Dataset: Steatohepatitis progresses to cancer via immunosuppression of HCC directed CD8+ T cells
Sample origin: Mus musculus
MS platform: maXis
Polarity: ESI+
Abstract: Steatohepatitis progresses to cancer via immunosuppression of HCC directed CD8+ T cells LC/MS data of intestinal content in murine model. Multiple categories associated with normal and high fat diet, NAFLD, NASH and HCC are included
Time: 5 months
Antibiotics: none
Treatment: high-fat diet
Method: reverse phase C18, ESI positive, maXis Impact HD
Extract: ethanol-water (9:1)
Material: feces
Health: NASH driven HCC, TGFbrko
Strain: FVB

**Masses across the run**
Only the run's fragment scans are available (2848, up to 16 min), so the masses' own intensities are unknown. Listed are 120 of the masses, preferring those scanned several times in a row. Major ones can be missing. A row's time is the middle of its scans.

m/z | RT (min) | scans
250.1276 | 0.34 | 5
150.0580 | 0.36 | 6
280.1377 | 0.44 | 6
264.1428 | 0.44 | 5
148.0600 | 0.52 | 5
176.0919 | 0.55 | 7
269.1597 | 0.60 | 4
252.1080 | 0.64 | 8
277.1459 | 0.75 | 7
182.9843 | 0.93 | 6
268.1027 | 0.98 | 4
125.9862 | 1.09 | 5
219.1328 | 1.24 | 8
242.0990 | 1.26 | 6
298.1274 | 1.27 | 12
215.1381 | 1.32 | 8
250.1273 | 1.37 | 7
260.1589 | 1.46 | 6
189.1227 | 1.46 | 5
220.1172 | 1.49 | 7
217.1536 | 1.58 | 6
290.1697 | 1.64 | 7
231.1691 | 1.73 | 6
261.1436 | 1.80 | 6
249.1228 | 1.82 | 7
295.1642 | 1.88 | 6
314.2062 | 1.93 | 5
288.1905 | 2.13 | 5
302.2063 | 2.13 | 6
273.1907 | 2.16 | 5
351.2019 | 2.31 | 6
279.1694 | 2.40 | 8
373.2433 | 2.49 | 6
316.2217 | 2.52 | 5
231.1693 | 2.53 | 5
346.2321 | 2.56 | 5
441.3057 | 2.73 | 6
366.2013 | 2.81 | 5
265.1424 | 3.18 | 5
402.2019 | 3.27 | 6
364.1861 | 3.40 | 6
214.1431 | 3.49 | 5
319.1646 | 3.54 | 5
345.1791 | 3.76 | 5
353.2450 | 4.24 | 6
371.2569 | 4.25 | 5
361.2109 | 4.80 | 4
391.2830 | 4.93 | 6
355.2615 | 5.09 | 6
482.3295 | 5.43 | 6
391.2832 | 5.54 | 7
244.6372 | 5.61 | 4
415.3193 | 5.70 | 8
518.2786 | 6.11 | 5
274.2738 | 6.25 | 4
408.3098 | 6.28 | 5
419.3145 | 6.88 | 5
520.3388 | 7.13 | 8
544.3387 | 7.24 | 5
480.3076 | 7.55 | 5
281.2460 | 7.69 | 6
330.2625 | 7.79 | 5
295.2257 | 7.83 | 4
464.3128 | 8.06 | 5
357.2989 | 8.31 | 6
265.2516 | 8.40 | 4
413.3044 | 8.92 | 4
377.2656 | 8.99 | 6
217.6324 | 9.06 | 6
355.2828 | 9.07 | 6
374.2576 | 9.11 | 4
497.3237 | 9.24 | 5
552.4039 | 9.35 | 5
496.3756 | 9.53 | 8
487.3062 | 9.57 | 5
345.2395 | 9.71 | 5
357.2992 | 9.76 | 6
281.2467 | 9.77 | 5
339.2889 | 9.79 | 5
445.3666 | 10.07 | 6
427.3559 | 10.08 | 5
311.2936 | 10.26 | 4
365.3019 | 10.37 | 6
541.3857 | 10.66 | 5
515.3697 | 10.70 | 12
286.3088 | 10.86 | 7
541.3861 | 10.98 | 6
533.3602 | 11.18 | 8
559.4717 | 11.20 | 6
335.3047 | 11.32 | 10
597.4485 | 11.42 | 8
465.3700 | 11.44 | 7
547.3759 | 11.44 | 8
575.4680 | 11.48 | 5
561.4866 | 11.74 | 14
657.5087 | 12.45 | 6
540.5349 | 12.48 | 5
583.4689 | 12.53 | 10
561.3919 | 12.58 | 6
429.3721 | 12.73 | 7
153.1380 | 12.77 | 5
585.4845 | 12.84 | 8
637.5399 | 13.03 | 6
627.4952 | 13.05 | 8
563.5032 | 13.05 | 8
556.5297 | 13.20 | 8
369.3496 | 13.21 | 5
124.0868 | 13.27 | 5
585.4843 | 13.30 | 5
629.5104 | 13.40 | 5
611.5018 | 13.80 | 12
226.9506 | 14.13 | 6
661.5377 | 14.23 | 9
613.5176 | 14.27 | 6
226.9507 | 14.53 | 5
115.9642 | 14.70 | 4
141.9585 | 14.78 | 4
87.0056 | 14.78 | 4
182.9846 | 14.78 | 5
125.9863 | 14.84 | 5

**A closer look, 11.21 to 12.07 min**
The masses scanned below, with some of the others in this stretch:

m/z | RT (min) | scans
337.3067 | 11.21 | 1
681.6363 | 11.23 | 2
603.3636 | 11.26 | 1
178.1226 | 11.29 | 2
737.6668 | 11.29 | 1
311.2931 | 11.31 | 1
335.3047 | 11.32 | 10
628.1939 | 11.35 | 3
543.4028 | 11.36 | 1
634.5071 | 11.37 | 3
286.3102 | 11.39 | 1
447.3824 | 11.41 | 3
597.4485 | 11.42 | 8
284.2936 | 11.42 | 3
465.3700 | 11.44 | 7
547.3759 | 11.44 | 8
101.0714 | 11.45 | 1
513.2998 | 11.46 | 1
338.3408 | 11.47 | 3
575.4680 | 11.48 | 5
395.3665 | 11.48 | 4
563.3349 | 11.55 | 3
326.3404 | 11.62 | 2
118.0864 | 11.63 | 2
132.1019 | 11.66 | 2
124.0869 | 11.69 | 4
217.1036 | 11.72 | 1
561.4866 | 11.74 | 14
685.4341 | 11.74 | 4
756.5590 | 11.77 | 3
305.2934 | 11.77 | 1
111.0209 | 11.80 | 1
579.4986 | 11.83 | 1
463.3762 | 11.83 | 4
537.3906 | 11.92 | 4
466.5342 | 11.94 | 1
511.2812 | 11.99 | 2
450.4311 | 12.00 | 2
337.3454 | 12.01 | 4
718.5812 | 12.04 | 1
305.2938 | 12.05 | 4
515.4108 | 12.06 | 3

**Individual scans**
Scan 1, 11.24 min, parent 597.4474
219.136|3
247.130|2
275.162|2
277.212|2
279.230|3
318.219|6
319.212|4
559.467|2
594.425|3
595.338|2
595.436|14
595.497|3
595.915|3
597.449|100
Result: Ion formula probably C38H61O5+. A better scan would help confirm this.

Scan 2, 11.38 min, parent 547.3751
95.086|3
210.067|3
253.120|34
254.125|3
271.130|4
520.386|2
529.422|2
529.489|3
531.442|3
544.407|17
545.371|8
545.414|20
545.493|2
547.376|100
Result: By mass alone: 95.086 C7H11+.

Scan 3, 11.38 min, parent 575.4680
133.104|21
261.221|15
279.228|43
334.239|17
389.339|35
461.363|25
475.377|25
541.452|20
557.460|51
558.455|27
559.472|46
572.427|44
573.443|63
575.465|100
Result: Ion formula probably C36H63O5+. A better scan would help confirm this.

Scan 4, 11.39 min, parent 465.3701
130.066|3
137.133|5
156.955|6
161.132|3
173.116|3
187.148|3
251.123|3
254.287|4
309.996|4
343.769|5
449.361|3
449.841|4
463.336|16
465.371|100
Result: By mass alone: 161.132 C12H17+, 137.133 C10H17+, 130.066 C9H8N+. Commonly read as 130.066 (indole methylene), though other structures fit.

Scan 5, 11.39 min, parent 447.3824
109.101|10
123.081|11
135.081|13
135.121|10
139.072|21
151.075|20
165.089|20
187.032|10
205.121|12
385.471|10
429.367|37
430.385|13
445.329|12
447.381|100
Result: Ion formula probably C29H51O3+.

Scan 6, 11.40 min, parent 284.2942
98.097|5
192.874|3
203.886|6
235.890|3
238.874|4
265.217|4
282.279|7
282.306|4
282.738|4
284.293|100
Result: Ion formula C18H38NO+; adduct and structure open.

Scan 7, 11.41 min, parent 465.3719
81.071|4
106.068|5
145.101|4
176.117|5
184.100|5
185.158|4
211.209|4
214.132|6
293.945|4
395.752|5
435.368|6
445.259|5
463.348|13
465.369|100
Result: By mass alone: 145.101 C11H13+, 81.071 C6H9+.

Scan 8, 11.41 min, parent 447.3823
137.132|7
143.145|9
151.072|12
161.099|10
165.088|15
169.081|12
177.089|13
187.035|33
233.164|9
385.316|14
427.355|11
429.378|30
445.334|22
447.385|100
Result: Ion formula probably C29H51O3+.

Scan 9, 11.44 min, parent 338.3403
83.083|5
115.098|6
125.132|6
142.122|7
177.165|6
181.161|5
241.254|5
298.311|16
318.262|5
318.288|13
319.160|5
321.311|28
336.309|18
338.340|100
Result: Ion formula probably C22H44NO+.

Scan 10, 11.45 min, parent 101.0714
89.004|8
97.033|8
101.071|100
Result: Ion formula probably C4H9N2O+. A better scan would help confirm this.

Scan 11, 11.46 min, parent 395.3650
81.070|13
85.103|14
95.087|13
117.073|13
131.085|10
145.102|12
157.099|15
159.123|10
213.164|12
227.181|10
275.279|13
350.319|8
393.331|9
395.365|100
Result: Ion formula probably C29H47+. A better scan would help confirm this.

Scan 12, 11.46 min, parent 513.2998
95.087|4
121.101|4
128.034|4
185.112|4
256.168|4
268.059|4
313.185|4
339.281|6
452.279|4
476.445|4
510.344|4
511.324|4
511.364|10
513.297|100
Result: By mass alone: 128.034 C5H6NO3+, 121.101 C9H13+.

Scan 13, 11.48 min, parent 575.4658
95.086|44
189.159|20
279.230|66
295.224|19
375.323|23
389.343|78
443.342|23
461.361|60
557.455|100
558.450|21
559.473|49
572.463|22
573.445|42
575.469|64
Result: Ion formula probably C36H63O5+.
Fragment ions: 575.469: C36H63O5+ precursor; 557.455: C36H61O4+ (loss of H2O); 461.361: C29H49O4+; 389.343: C26H45O2+; 375.323: C25H43O2+; 279.230: C18H31O2+; 95.086: C7H11+

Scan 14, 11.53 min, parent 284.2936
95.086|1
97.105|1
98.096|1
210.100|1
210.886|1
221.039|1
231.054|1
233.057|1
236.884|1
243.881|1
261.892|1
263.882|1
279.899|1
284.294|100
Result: Ion formula probably C18H38NO+.

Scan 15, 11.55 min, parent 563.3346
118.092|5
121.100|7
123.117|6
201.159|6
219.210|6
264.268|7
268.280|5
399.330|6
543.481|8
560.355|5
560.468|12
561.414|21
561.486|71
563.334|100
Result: By mass alone: 123.117 C9H15+.

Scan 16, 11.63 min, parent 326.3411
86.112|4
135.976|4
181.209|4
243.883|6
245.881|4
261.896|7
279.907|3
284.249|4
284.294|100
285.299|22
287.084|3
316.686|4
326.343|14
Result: Ion formula C21H44NO+; adduct and structure open.
Fragment ions: 326.343: C21H44NO+ precursor; 284.294: C18H38NO+ (loss of C3H6)

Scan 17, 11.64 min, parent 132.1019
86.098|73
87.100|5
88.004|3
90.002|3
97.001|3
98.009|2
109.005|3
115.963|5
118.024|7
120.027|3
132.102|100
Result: Ion formula C6H14NO2+; adduct and structure open. A better scan would help confirm this.

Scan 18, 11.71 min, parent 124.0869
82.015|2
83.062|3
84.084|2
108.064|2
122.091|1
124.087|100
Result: Ion formula C6H10N3+; adduct and structure open.

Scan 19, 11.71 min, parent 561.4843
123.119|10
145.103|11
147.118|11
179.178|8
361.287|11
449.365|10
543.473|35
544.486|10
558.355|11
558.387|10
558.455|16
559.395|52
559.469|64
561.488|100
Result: Ion formula probably C36H65O4+. A better scan would help confirm this.

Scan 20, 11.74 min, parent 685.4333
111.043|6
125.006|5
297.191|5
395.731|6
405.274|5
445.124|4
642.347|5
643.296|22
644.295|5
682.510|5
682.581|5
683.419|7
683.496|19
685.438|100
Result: Ion formula C42H63NaO4P+; adduct and structure open. This ion alone may not settle the call.

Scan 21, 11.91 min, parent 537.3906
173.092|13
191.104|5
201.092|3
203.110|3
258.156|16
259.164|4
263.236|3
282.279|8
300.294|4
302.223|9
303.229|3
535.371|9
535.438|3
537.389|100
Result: Ion formula probably C33H54NaO4+. This ion alone may not settle the call.

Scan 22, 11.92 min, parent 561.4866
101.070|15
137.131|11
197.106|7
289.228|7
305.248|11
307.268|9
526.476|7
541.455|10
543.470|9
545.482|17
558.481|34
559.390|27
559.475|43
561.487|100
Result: Ion formula probably C36H65O4+.

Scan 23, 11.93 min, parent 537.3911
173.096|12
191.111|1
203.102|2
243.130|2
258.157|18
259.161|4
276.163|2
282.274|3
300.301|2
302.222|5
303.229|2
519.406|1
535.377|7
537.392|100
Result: Ion formula probably C33H54NaO4+. This ion alone may not settle the call.
Fragment ions: 537.392: C33H54NaO4+ precursor; 173.096: C12H13O+

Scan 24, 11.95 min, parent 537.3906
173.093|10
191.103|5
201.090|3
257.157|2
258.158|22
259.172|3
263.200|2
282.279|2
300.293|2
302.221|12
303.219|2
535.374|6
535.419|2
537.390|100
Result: Ion formula probably C33H54NaO4+. This ion alone may not settle the call.
Fragment ions: 537.390: C33H54NaO4+ precursor; 263.200: C17H27O2+; 191.103: C10H16NaO2+; 173.093: C10H14NaO+

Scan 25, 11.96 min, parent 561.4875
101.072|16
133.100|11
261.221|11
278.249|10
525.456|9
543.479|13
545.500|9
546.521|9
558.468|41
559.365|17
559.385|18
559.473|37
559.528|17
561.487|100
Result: Ion formula probably C36H65O4+.

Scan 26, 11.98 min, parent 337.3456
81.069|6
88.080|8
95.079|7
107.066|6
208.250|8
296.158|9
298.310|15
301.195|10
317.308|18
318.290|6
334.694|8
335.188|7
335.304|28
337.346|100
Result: Ion formula probably C23H45O+. This ion alone may not settle the call.

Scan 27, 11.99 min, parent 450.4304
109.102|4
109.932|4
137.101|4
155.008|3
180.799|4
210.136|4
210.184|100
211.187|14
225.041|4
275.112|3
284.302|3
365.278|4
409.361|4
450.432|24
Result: Formula candidates: C29H56NO2+ 0.16.

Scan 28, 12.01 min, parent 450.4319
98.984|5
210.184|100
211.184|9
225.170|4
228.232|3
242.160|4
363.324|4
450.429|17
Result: Formula candidates: C29H56NO2+ 0.51.

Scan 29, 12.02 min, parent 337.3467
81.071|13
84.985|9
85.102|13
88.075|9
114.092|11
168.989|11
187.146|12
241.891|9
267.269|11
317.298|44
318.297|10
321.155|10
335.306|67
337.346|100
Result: By mass alone: 88.075 C4H10NO+, 85.102 C6H13+.

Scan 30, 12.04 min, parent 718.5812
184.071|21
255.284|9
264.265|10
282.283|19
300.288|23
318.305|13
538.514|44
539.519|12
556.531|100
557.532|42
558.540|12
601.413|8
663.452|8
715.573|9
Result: Lipid HexCer 34:0;O3 (C40H79NO9, [M+H]+); chains and positions are not fixed.
Fragment ions: 556.531: C34H70NO4+; 538.514: C34H68NO3+; 300.288: C18H38NO2+

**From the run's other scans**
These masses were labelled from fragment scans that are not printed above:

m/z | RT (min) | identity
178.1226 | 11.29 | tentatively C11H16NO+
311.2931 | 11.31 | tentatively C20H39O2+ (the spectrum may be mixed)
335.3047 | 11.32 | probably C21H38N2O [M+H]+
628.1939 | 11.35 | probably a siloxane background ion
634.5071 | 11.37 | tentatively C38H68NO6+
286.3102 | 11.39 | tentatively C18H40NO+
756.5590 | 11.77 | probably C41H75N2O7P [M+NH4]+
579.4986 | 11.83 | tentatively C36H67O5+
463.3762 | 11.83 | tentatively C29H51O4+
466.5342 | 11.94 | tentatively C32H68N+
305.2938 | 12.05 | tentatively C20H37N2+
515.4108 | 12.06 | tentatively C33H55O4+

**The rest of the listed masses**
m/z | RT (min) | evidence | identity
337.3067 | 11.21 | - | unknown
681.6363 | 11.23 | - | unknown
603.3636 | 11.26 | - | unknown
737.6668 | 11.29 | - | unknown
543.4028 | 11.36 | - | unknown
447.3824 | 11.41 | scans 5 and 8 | tentatively C29H51O3+
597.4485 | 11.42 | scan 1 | tentatively C38H61O5+
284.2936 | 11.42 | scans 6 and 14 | probably C18H38NO+
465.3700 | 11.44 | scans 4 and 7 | unknown
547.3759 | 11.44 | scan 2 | unknown
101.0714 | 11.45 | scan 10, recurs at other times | tentatively C4H9N2O+ (perhaps background, or a peak's tail)
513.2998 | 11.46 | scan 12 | unknown
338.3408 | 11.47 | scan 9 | tentatively C22H44NO+
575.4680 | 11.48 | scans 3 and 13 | tentatively C36H63O5+
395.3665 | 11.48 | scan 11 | tentatively C29H47+
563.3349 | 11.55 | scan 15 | unknown
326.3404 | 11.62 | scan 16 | C21H44NO+
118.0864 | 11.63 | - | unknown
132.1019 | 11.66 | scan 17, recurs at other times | probably C6H14NO2+ (perhaps background, or a peak's tail)
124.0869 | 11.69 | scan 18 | probably C6H10N3+
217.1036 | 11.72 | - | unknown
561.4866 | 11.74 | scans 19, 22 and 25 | tentatively C36H65O4+
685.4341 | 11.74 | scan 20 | probably C42H63NaO4P+
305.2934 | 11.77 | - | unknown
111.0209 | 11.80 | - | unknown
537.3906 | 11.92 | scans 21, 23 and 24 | tentatively C33H54NaO4+
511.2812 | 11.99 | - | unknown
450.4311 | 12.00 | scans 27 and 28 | unknown
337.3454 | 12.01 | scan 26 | tentatively C23H45O+
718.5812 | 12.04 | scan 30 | HexCer 34:0;O3, C40H79NO9 [M+H]+